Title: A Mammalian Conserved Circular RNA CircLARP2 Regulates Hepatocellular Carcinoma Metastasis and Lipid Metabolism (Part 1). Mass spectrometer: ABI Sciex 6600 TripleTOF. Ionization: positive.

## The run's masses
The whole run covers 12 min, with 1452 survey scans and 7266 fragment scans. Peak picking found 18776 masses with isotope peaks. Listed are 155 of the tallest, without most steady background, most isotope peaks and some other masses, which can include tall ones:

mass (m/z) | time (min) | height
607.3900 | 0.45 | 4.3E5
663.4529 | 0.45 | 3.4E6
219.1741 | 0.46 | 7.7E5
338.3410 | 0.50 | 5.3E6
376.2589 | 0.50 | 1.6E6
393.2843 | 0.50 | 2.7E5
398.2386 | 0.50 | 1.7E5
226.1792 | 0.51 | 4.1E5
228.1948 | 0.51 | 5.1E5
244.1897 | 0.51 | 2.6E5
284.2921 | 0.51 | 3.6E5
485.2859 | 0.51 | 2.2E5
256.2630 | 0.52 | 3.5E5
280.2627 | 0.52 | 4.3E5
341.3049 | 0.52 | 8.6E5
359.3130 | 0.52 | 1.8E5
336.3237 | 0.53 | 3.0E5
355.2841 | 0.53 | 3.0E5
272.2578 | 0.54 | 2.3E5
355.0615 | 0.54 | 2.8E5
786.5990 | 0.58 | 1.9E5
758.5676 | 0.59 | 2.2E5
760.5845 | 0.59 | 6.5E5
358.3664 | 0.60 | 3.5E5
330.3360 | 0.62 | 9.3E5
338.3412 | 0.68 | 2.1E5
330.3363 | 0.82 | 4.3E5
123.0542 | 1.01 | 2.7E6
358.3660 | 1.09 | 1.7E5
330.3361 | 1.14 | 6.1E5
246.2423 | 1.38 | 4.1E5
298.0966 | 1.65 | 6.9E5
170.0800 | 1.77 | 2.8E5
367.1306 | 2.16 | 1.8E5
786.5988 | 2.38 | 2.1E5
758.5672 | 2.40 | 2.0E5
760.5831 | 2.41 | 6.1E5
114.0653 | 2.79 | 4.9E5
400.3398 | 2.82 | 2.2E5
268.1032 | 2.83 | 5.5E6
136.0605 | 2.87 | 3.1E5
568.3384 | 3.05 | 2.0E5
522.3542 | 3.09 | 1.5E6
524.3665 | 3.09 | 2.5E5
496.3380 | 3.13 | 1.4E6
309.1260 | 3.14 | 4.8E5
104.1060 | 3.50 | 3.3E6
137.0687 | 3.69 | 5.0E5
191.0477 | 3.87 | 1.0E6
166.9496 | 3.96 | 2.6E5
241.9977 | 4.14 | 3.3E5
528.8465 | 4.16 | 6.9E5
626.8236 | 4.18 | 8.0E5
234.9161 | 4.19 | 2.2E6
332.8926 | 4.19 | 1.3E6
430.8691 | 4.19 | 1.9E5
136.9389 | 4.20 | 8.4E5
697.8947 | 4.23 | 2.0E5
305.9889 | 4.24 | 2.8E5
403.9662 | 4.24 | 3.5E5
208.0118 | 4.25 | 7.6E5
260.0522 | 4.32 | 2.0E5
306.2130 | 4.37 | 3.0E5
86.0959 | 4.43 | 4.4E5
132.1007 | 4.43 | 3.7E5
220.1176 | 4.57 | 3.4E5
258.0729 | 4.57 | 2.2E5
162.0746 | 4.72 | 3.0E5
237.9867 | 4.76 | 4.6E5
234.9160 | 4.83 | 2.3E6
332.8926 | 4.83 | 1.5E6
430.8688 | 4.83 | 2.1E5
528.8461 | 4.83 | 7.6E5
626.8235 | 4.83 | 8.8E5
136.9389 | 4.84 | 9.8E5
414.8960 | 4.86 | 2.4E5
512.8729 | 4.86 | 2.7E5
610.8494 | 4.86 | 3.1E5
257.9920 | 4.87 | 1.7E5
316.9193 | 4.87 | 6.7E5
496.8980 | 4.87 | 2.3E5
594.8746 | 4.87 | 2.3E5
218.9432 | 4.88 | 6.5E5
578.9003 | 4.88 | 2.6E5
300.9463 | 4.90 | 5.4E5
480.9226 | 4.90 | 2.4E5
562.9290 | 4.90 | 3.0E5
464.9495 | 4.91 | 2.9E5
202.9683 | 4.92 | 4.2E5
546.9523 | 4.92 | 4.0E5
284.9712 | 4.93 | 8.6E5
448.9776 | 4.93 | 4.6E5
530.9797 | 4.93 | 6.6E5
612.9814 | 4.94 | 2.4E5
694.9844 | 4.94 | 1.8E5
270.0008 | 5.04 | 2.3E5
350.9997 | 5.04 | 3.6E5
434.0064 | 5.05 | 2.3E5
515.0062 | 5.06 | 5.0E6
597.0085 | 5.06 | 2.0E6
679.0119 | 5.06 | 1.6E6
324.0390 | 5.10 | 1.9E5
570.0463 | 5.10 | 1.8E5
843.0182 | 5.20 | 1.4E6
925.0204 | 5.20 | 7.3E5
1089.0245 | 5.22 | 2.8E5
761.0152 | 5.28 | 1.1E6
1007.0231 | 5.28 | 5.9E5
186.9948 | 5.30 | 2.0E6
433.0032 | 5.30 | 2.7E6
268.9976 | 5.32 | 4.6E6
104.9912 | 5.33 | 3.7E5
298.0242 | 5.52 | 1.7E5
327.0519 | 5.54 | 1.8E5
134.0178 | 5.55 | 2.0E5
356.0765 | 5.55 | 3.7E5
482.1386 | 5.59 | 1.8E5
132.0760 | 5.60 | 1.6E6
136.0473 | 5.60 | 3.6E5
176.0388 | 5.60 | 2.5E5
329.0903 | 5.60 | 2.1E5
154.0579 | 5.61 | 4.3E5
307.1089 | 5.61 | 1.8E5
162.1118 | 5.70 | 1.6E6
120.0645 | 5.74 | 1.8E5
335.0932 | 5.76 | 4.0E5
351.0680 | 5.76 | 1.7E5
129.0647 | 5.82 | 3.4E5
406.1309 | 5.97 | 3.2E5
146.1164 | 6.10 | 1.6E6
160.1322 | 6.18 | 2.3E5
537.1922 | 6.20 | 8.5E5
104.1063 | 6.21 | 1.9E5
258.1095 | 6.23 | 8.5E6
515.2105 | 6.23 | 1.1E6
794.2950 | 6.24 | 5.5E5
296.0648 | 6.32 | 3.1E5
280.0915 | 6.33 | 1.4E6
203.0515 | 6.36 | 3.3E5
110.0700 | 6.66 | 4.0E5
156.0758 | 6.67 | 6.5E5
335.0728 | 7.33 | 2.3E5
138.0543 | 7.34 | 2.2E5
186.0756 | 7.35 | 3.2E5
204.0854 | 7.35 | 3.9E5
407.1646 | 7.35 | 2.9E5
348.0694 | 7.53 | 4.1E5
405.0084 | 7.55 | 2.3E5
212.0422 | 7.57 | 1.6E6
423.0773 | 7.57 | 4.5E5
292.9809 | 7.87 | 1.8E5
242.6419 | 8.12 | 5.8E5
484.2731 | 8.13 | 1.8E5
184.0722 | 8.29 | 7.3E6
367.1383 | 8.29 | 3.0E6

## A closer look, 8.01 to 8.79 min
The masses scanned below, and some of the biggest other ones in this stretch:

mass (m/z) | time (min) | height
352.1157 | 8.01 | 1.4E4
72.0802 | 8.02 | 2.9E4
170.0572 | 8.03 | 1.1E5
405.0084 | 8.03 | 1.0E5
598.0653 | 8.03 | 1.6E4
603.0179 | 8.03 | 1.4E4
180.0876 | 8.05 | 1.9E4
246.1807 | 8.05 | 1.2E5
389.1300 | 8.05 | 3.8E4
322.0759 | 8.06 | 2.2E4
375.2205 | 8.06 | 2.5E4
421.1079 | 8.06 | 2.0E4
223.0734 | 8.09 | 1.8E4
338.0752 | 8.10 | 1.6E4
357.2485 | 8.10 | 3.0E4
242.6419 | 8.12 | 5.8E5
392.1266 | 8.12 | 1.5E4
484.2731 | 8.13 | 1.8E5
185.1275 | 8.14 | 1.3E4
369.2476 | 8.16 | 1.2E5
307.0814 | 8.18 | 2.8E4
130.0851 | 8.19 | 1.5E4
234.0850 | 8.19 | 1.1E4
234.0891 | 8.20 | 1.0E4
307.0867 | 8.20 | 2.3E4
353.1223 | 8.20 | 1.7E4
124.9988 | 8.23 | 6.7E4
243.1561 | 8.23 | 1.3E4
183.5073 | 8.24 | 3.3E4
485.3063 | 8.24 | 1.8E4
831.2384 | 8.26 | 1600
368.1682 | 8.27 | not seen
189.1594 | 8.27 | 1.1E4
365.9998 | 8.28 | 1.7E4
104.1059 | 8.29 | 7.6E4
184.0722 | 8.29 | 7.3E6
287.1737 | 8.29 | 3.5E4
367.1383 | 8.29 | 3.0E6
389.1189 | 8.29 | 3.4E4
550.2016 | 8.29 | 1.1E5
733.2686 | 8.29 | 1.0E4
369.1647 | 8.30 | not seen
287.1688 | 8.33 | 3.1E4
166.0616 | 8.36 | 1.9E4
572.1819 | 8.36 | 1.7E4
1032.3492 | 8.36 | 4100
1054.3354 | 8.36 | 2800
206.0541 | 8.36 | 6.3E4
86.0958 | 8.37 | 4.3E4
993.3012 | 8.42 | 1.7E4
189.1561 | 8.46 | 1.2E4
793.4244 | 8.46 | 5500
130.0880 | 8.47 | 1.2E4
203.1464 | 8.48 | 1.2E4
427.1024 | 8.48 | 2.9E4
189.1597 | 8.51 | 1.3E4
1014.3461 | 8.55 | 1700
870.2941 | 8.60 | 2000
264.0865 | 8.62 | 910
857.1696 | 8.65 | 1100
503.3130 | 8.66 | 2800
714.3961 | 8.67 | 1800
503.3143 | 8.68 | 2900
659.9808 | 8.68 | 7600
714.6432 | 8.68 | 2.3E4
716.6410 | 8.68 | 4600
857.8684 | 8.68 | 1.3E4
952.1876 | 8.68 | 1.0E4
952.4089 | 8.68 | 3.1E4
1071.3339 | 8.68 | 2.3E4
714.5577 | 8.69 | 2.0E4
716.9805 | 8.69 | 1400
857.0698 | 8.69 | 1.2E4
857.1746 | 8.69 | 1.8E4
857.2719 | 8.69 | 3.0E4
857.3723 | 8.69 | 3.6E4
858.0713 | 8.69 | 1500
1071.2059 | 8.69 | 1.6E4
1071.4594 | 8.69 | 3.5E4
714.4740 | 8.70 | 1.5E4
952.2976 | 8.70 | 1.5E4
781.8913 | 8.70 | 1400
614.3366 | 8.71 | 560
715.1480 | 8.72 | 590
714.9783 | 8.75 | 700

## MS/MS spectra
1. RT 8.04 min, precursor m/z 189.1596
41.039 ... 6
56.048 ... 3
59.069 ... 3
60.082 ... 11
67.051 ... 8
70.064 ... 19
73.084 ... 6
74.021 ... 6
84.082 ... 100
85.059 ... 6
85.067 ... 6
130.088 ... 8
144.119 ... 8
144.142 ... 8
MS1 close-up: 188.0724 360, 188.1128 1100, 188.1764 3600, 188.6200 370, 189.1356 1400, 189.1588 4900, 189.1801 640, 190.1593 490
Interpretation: Ion formula C9H21N2O2+; adduct and structure open. A better scan would help confirm this. Estimated probability 0.97.
Assigned peaks:
  84.082 C5H10N+ (loss of C4H11NO2)
  70.064 C4H8N+ (loss of C5H13NO2)
  60.082 C3H10N+ (loss of C6H11NO2)
  41.039 C3H5+ (loss of C6H16N2O2)

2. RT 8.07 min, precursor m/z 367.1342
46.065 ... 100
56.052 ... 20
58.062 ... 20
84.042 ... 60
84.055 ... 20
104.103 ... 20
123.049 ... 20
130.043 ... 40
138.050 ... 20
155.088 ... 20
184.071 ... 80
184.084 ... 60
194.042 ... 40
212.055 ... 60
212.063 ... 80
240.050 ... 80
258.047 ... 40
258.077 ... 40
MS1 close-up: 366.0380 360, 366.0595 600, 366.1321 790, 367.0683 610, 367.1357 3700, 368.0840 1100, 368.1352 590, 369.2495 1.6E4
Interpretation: Possibly a dimer of the ion at 184.071. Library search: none. Formula: undetermined. By mass alone: 46.065 C2H8N+.

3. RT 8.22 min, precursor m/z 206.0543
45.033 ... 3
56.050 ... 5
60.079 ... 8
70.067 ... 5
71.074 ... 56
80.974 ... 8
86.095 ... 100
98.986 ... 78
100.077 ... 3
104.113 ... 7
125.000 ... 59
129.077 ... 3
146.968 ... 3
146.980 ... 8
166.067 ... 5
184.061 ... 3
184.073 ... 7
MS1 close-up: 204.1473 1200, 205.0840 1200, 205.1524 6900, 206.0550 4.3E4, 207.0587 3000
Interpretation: Ion formula C5H14NNaO4P+; adduct and structure open. Another ion of the same compound would help confirm this. Estimated probability 0.98.
Assigned peaks:
  146.980 C2H5NaO4P+ (loss of C3H9N)
  125.000 C2H6O4P+ (loss of C3H8NNa)
  86.095 C5H12N+ (loss of H2NaO4P)
  80.974 H2O3P+ (loss of C5H12NNaO)
  56.050 C3H6N+

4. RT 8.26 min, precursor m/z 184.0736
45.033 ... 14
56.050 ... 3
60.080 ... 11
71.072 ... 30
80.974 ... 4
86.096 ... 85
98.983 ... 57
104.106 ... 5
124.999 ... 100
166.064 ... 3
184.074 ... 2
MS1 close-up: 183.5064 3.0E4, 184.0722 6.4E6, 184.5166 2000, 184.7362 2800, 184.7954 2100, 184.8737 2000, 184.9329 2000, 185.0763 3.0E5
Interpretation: Appears at about the same time as scan 3, and the two masses fit one molecule, C5H14NO4P, as [M+Na]+ there and [M+H]+ here. So this ion is probably C5H15NO4P+.
Assigned peaks:
  184.074 C5H15NO4P+ precursor
  124.999 C2H6O4P+ (loss of C3H9N)
  104.106 C5H14NO+ (loss of HPO3)
  98.983 H4O4P+ (loss of C5H11N)
  86.096 C5H12N+ (loss of H3PO4)
  60.080 C3H10N+ (loss of C2H5O4P)
  45.033 C2H5O+ (loss of C3H10NO3P)

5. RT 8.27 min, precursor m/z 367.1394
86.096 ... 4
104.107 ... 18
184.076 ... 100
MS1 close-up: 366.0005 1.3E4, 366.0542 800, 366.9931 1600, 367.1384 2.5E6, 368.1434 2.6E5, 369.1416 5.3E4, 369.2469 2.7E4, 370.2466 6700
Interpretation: Appears at about the same time as scan 3, and together they fit one molecule, C5H14NO4P, as [M+Na]+ there and [2M+H]+ here. The ion is then C10H29N2O8P2+.
Assigned peaks:
  104.107 C5H14NO+
  86.096 C5H12N+

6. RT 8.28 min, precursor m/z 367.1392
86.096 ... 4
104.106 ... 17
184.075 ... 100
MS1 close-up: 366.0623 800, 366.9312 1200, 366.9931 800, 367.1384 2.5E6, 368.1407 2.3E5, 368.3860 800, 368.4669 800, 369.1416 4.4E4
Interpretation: Appears at about the same time as scan 3, and the two masses fit one molecule, C5H14NO4P, as [M+Na]+ there and [2M+H]+ here. So this ion is probably C10H29N2O8P2+.
Assigned peaks:
  184.075 C5H15NO4P+ (loss of C5H14NO4P)
  104.106 C5H14NO+
  86.096 C5H12N+

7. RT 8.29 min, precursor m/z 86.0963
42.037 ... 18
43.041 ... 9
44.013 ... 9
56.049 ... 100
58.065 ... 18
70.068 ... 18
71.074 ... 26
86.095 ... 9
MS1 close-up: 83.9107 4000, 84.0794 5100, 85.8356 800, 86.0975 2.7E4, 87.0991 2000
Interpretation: Elutes with scan 3, which has this ion among its fragments, so it may be a piece broken off in the ion source. Without that clue: Ion formula C5H12N+; adduct and structure open. Possibly formed in the source. Estimated probability 1.00.
Assigned peaks:
  86.095 C5H12N+ precursor
  58.065 C3H8N+ (loss of C2H4)
  56.049 C3H6N+ (loss of C2H6)

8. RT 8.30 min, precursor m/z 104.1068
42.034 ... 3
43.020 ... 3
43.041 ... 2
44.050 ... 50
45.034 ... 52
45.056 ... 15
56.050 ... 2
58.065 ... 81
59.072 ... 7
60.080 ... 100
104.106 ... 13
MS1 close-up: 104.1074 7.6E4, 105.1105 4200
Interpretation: Level 2: Choline | C5H14NO | [M]+ | C[N+](C)(C)CCO Stereochemistry is not determined.
Assigned peaks:
  104.106 C5H14NO+ precursor
  60.080 C3H10N+ protonated trimethylamine
  58.065 C3H8N+ dimethyliminium
  56.050 C3H6N+
  45.034 C2H5O+ (loss of C3H9N)
  44.050 C2H6N+ (loss of C3H8O)
  42.034 C2H4N+

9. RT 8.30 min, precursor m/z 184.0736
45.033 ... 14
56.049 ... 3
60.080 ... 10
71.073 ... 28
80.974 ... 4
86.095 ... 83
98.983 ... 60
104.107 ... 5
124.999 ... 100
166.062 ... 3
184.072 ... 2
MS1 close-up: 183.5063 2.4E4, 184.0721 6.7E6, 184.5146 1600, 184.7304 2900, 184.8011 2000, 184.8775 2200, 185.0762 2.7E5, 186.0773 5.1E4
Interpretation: Elutes with scan 3, and together they fit one molecule, C5H14NO4P, as [M+Na]+ there and [M+H]+ here. So this ion is probably C5H15NO4P+.
Assigned peaks:
  184.072 C5H15NO4P+ precursor
  124.999 C2H6O4P+ (loss of C3H9N)
  104.107 C5H14NO+ (loss of HPO3)
  98.983 H4O4P+ (loss of C5H11N)
  86.095 C5H12N+ (loss of H3PO4)
  60.080 C3H10N+ (loss of C2H5O4P)
  45.033 C2H5O+ (loss of C3H10NO3P)

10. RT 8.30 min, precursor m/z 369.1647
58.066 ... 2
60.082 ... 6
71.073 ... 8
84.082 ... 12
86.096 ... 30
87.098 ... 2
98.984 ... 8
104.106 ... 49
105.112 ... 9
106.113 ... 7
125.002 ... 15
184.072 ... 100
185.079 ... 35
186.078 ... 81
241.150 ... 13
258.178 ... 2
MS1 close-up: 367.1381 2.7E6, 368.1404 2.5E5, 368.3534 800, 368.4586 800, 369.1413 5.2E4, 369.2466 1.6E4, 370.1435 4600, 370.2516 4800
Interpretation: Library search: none. Formula: undetermined. By mass alone: 104.106 C5H14NO+, 86.096 C5H12N+, 84.082 C5H10N+, 60.082 C3H10N+. Possible markers: 104.106 (choline).

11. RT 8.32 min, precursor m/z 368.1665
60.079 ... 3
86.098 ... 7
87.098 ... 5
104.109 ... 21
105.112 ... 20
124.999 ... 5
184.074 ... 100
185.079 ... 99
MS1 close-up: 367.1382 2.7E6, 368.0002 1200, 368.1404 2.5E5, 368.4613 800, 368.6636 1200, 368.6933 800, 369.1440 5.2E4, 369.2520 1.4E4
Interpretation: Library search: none. Formula: undetermined. By mass alone: 105.112 C3H13N4+, 86.098 C5H12N+.

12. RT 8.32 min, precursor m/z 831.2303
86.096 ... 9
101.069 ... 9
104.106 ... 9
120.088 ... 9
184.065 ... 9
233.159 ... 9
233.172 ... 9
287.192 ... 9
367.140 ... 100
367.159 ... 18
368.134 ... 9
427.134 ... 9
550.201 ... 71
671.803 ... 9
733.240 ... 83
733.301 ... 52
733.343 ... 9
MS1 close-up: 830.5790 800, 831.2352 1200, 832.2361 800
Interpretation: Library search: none. Formula: undetermined. By mass alone: 104.106 C5H14NO+, 86.096 C5H12N+.

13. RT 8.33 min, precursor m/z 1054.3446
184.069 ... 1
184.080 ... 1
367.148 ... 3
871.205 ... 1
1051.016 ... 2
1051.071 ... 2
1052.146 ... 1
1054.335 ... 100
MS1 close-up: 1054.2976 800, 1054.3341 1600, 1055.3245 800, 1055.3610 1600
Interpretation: Tentatively CC(=O)NC1C(O)OC(CO)C(OC2OC(COC3OC(COC4OC(CO)C(O)C(O)C4O)C(O)C(OC4OC(CO)C(O)C(O)C4OC4OC(CO)C(O)C(O)C4O)C3O)C(O)C(O)C2O)C1O or a related isomer (C38H65NO31, [M+Na]+). Another ion of the same compound would help confirm this. Estimated probability 0.50.
Assigned peaks:
  1054.335 C38H65NNaO31+ precursor
  184.080 C5H14NO6+

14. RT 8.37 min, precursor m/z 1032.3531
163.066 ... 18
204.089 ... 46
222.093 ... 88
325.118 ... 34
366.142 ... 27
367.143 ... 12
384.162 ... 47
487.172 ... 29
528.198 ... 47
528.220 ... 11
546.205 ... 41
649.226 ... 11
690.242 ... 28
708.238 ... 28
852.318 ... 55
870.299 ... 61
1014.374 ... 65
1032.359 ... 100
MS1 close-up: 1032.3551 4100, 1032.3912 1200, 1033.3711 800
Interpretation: Appears at about the same time as scan 13, and together they fit one molecule, C38H65NO31, as [M+Na]+ there and [M+H]+ here. That would make the ion C38H66NO31+.
Assigned peaks:
  1032.359 C38H66NO31+ precursor
  708.238 C22H46NO24+
  690.242 C26H44NO20+
  366.142 C14H24NO10+
Possible structures for C38H65NO31 [M+H]+ (probability):
  Man5GlcNAc-VI, CC(=O)NC1C(O)OC(CO)C(OC2OC(COC3OC(CO)C(O)C(O)C3O)C(O)C(OC3OC(CO)C(O)C(O)C3OC3OC(CO)C(O)C(O)C3OC3OC(CO)C(O)C(O)C3O)C2O)C1O (0.12)
  CC(=O)NC1C(O)OC(CO)C(OC2OC(COC3OC(COC4OC(CO)C(O)C(O)C4OC4OC(CO)C(O)C(O)C4O)C(O)C(O)C3O)C(O)C(OC3OC(CO)C(O)C(O)C3O)C2O)C1O (0.04)
  CC(=O)NC1C(O)OC(CO)C(OC2OC(COC3OC(COC4OC(CO)C(O)C(O)C4O)C(O)C(OC4OC(CO)C(O)C(O)C4O)C3O)C(O)C(O)C2O)C1OC1OC(CO)C(O)C(O)C1O (0.04)
  CC(=O)NC1C(O)OC(CO)C(OC2OC(COC3OC(COC4OC(CO)C(O)C(O)C4O)C(O)C(OC4OC(CO)C(O)C(O)C4OC4OC(CO)C(O)C(O)C4O)C3O)C(O)C(O)C2O)C1O (0.04)
  CC(=O)NC1C(O)OC(CO)C(OC2OC(COC3OC(CO)C(O)C(OC4OC(CO)C(O)C(O)C4OC4OC(CO)C(O)C(O)C4O)C3O)C(O)C(OC3OC(CO)C(O)C(O)C3O)C2O)C1O (0.04)
  other (0.72)

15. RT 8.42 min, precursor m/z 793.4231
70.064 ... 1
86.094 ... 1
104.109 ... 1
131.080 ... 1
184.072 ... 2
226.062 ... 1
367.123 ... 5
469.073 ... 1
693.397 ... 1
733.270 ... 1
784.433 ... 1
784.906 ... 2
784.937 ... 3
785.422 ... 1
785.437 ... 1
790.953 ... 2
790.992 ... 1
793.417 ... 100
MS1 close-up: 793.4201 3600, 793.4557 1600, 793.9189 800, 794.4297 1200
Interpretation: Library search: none. Formula: undetermined. By mass alone: 131.080 C5H11N2O2+, 70.064 C4H8N+.

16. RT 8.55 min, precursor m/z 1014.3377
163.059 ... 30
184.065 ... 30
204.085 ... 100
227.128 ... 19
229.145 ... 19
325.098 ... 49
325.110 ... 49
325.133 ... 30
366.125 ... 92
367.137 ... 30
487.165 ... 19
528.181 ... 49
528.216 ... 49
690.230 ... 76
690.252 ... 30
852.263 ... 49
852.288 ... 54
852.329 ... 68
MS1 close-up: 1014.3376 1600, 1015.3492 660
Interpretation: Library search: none. Formula: undetermined. Losses from the precursor: C6H10O5 to 852.288, C12H20O10 to 690.230.

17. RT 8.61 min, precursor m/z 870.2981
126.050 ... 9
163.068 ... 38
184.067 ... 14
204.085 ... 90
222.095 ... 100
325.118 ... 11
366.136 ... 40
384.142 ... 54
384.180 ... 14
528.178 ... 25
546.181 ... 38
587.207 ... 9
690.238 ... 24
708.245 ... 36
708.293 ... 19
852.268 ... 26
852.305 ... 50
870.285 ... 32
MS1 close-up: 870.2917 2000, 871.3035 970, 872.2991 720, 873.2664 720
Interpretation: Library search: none. Formula: undetermined. Losses from the precursor: C6H10O5 to 708.245, C6H12O6 to 690.238.

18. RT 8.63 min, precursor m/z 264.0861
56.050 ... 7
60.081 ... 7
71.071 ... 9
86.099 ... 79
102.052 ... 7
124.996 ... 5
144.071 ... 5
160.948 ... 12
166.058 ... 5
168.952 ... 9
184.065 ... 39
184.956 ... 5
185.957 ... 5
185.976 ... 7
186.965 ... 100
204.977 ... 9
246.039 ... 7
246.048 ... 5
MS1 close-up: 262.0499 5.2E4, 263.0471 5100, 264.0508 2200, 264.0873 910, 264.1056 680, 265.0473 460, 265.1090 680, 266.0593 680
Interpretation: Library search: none. Formula: undetermined. By mass alone: 60.081 C3H10N+, 56.050 C3H6N+. The spectrum may be mixed.

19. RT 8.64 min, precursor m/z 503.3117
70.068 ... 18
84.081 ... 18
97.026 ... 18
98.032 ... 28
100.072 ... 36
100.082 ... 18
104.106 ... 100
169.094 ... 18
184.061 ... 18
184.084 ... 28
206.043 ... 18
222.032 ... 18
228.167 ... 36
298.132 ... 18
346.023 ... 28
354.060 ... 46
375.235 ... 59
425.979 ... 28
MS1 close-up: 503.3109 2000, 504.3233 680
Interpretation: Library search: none. Formula: undetermined. By mass alone: 104.106 C5H14NO+, 84.081 C5H10N+. Possible markers: 104.106 (choline), 84.081 (lysine or pipecolate immonium).

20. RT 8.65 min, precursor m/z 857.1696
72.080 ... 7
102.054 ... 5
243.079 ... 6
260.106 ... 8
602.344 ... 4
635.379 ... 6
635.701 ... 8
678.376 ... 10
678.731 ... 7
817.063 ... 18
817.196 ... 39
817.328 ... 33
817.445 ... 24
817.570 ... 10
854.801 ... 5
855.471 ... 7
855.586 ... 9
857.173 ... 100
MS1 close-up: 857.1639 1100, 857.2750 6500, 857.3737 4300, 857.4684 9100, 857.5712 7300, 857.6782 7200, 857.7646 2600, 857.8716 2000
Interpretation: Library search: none. Formula: undetermined. By mass alone: 102.054 C4H8NO2+, 72.080 C4H10N+. The spectrum may be mixed.

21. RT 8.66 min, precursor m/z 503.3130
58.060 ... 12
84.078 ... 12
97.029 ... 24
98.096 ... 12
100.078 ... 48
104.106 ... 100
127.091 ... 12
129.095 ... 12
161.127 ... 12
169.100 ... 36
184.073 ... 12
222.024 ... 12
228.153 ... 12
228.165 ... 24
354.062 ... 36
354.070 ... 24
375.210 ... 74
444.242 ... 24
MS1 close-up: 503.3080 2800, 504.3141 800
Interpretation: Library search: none. Formula: undetermined. Losses from the precursor: C3H9N to 444.242. By mass alone: 104.106 C5H14NO+, 98.096 C6H12N+. Possible markers: 104.106 (choline).

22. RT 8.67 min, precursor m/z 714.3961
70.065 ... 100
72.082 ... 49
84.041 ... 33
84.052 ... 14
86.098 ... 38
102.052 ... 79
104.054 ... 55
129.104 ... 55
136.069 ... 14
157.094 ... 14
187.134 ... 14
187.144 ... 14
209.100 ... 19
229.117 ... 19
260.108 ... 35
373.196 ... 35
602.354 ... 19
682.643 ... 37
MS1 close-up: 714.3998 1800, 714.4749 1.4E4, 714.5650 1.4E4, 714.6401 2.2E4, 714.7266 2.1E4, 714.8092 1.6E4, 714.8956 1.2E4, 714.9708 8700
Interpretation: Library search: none. Formula: undetermined. By mass alone: 86.098 C5H12N+, 70.065 C4H8N+. Possible markers: 86.098 (leucine or isoleucine immonium), 70.065 (proline immonium). The spectrum may be mixed.

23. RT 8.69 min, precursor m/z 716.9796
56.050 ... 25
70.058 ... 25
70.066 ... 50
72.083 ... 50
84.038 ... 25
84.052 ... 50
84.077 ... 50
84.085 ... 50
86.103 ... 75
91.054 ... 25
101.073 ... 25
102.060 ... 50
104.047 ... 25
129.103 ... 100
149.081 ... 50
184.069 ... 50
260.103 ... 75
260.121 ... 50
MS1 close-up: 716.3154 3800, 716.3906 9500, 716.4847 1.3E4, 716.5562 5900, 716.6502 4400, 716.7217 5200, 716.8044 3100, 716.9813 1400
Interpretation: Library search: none. Formula: undetermined. By mass alone: 70.066 C4H8N+, 56.050 C3H6N+. Possible markers: 70.066 (proline immonium). The spectrum may be mixed.

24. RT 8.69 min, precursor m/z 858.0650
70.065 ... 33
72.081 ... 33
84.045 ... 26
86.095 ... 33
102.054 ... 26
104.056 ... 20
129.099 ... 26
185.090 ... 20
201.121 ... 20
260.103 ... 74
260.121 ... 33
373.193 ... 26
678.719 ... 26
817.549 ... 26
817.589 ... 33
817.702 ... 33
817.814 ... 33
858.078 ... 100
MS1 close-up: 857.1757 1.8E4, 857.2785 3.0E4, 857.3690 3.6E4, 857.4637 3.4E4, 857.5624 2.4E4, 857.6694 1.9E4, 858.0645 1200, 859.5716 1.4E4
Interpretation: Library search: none. Formula: undetermined. By mass alone: 102.054 C4H8NO2+, 86.095 C5H12N+, 84.045 C4H6NO+, 72.081 C4H10N+, 70.065 C4H8N+. Possible markers: 86.095 (leucine or isoleucine immonium), 84.045 (glutamate or glutamine fragment), 70.065 (proline immonium). The spectrum may be mixed.

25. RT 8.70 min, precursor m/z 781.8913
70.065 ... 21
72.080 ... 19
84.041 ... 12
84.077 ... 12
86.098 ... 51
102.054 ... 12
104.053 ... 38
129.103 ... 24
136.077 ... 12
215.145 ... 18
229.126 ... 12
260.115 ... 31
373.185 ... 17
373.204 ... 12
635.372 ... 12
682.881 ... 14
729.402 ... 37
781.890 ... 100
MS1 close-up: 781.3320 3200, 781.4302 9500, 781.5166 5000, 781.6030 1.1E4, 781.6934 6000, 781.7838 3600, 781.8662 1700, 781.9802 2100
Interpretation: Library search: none. Formula: undetermined. By mass alone: 102.054 C4H8NO2+, 86.098 C5H12N+, 72.080 C4H10N+, 70.065 C4H8N+. Possible markers: 86.098 (leucine or isoleucine immonium), 70.065 (proline immonium).

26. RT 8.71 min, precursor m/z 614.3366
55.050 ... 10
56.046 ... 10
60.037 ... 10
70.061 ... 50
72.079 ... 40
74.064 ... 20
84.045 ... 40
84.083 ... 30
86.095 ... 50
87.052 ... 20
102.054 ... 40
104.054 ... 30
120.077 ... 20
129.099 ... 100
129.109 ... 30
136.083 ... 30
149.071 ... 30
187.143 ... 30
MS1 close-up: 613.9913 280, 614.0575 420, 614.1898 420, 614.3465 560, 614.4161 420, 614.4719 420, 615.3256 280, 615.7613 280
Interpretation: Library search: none. Formula: undetermined. By mass alone: 102.054 C4H8NO2+, 86.095 C5H12N+, 84.045 C4H6NO+. Possible markers: 86.095 (leucine or isoleucine immonium), 84.045 (glutamate or glutamine fragment).

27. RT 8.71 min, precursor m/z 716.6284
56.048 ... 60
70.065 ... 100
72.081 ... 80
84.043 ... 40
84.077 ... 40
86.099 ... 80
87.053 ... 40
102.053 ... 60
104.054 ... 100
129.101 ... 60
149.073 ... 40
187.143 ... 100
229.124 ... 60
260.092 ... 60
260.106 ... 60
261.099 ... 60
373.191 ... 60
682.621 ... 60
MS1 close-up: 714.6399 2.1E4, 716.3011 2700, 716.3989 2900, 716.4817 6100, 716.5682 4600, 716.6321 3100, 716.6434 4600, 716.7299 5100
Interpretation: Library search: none. Formula: undetermined. By mass alone: 72.081 C4H10N+, 70.065 C4H8N+, 56.048 C3H6N+. Possible markers: 70.065 (proline immonium). The spectrum may be mixed.

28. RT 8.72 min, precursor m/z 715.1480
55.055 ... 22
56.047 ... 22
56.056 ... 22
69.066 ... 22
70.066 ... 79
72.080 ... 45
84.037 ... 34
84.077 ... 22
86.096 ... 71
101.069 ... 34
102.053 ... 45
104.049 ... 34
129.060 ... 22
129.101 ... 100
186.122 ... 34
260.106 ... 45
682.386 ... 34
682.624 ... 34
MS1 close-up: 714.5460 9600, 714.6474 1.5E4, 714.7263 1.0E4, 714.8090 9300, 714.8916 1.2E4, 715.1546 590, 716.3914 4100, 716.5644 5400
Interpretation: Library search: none. Formula: undetermined. By mass alone: 86.096 C5H12N+, 72.080 C4H10N+, 70.066 C4H8N+, 55.055 C4H7+. Possible markers: 86.096 (leucine or isoleucine immonium), 70.066 (proline immonium). The spectrum may be mixed.

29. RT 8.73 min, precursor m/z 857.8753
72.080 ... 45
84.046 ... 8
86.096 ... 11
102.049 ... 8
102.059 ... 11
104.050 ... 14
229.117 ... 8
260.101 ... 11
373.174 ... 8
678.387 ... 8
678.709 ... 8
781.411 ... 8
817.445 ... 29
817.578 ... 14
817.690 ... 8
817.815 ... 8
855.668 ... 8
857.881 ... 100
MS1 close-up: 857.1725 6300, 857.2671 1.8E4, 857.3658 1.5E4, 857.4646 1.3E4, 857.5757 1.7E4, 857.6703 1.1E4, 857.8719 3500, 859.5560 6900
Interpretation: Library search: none. Formula: undetermined. By mass alone: 104.050 C7H6N+, 86.096 C5H12N+, 72.080 C4H10N+. Possible markers: 86.096 (leucine or isoleucine immonium). The spectrum may be mixed.

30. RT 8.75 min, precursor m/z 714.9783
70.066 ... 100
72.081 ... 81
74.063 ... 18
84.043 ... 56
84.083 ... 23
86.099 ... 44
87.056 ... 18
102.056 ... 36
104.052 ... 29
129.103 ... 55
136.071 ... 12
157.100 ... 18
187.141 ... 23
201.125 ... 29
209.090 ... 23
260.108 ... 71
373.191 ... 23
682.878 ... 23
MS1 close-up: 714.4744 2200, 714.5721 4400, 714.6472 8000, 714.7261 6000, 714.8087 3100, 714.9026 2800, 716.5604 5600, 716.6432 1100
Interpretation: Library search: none. Formula: undetermined. By mass alone: 102.056 C4H8NO2+, 87.056 C3H7N2O+, 72.081 C4H10N+, 70.066 C4H8N+. Possible markers: 70.066 (proline immonium).

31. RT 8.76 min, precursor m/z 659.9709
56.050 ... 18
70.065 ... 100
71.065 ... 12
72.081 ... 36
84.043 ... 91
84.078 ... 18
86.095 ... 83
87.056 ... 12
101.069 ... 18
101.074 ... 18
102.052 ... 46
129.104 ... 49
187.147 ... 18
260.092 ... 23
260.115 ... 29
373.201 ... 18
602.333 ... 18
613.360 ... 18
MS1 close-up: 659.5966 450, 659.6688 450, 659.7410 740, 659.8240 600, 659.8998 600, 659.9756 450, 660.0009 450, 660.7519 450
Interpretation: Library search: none. Formula: undetermined. By mass alone: 87.056 C3H7N2O+, 86.095 C5H12N+, 72.081 C4H10N+, 70.065 C4H8N+, 56.050 C3H6N+. Possible markers: 86.095 (leucine or isoleucine immonium), 70.065 (proline immonium). The spectrum may be mixed.

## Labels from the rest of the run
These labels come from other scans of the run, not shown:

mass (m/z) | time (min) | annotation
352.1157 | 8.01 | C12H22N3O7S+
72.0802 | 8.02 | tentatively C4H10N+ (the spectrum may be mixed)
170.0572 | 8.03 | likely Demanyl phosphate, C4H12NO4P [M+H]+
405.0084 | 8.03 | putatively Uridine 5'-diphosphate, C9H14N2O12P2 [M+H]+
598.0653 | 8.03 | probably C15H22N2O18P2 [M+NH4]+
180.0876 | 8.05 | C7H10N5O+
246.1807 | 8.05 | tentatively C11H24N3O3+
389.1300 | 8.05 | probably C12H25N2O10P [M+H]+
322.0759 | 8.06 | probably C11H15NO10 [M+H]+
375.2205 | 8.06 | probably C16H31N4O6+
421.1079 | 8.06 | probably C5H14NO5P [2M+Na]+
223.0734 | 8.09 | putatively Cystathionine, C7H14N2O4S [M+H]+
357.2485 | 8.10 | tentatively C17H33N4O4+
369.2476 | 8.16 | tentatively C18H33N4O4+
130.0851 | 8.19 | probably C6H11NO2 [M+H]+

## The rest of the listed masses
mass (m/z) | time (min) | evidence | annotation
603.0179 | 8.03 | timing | probably [M+Na]+ of the molecule that gives 598.0653 (C15H22N2O18P2)
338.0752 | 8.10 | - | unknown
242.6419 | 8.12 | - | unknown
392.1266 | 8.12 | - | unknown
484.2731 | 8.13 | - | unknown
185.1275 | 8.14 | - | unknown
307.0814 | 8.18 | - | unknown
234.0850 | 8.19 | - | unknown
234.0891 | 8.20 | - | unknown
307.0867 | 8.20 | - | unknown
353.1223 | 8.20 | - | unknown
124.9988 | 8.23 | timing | probably an in-source fragment of the molecule that gives 184.0722 (C5H14NO4P)
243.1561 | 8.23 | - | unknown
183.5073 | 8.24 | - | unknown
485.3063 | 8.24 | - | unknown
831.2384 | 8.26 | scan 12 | unknown
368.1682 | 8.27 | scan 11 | unknown
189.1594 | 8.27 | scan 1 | probably C9H21N2O2+
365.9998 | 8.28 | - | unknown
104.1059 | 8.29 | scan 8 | putatively Choline, C5H14NO [M]+
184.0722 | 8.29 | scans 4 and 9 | C5H15NO4P+, which with 206.0541, 166.0616, 367.1383, 389.1189, 86.0958 and 124.9988 fits [M+H]+ of C5H14NO4P
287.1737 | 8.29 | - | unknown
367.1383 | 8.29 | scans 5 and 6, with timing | probably [2M+H]+ of the molecule that gives 184.0722 (C5H14NO4P)
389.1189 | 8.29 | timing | probably [2M+Na]+ of the molecule that gives 184.0722 (C5H14NO4P)
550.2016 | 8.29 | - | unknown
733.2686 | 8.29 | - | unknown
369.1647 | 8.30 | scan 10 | unknown
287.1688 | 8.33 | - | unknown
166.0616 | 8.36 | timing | probably [M+H-H2O]+ of the molecule that gives 184.0722 (C5H14NO4P)
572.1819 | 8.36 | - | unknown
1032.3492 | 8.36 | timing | probably [M+H]+ of the molecule that gives 1054.3354 (C38H65NO31)
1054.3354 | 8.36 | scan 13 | tentatively CC(=O)NC1C(O)OC(CO)C(OC2OC(COC3OC(COC4OC(CO)C(O)C(O)C4O)C(O)C(OC4OC(CO)C(O)C(O)C4OC4OC(CO)C(O)C(O)C4O)C3O)C(O)C(O)C2O)C1O or an isomer, C38H65NO31 [M+Na]+
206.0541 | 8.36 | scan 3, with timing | probably [M+Na]+ of the molecule that gives 184.0722 (C5H14NO4P)
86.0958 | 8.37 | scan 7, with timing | C5H12N+, probably an in-source fragment of the molecule that gives 184.0722 (C5H14NO4P)
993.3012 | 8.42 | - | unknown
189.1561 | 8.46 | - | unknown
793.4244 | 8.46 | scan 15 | unknown
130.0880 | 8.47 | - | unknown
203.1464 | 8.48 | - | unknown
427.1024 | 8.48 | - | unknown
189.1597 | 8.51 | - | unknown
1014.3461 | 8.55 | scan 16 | unknown
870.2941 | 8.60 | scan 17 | unknown
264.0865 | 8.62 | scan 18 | unknown
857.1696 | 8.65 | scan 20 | unknown
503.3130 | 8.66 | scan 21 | unknown
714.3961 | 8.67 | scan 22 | unknown
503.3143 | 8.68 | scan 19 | unknown
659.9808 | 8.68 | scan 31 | unknown
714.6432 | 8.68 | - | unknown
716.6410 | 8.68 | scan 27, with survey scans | probably an isotope peak of 716.3105
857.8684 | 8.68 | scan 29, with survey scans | probably an isotope peak of 857.3723
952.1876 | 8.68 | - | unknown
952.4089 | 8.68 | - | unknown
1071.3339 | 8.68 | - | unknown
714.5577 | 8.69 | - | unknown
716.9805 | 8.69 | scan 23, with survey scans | probably an isotope peak of 716.3105
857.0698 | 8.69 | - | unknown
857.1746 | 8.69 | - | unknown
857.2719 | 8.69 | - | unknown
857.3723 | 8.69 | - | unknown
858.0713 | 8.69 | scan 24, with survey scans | probably an isotope peak of 857.0698
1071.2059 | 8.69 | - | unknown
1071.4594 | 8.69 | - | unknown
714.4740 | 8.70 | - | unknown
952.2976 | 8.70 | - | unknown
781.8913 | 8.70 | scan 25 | unknown
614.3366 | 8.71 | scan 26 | unknown
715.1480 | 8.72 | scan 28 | unknown
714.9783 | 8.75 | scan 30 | unknown

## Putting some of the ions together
- At 8.03 min, 2 masses probably come from one molecule, C15H22N2O18P2: 598.0653 [M+NH4]+ and 603.0179 [M+Na]+.
- At 8.29 min, 7 masses probably come from one molecule, C5H14NO4P: 184.0722 [M+H]+, 206.0541 [M+Na]+, 166.0616 [M+H-H2O]+, 367.1383 [2M+H]+, 389.1189 [2M+Na]+, 86.0958 fragment and 124.9988 fragment.
- At 8.36 min, 2 masses probably come from one molecule, tentatively CC(=O)NC1C(O)OC(CO)C(OC2OC(COC3OC(COC4OC(CO)C(O)C(O)C4O)C(O)C(OC4OC(CO)C(O)C(O)C4OC4OC(CO)C(O)C(O)C4O)C3O)C(O)C(O)C2O)C1O or an isomer (C38H65NO31): 1054.3354 [M+Na]+ and 1032.3492 [M+H]+.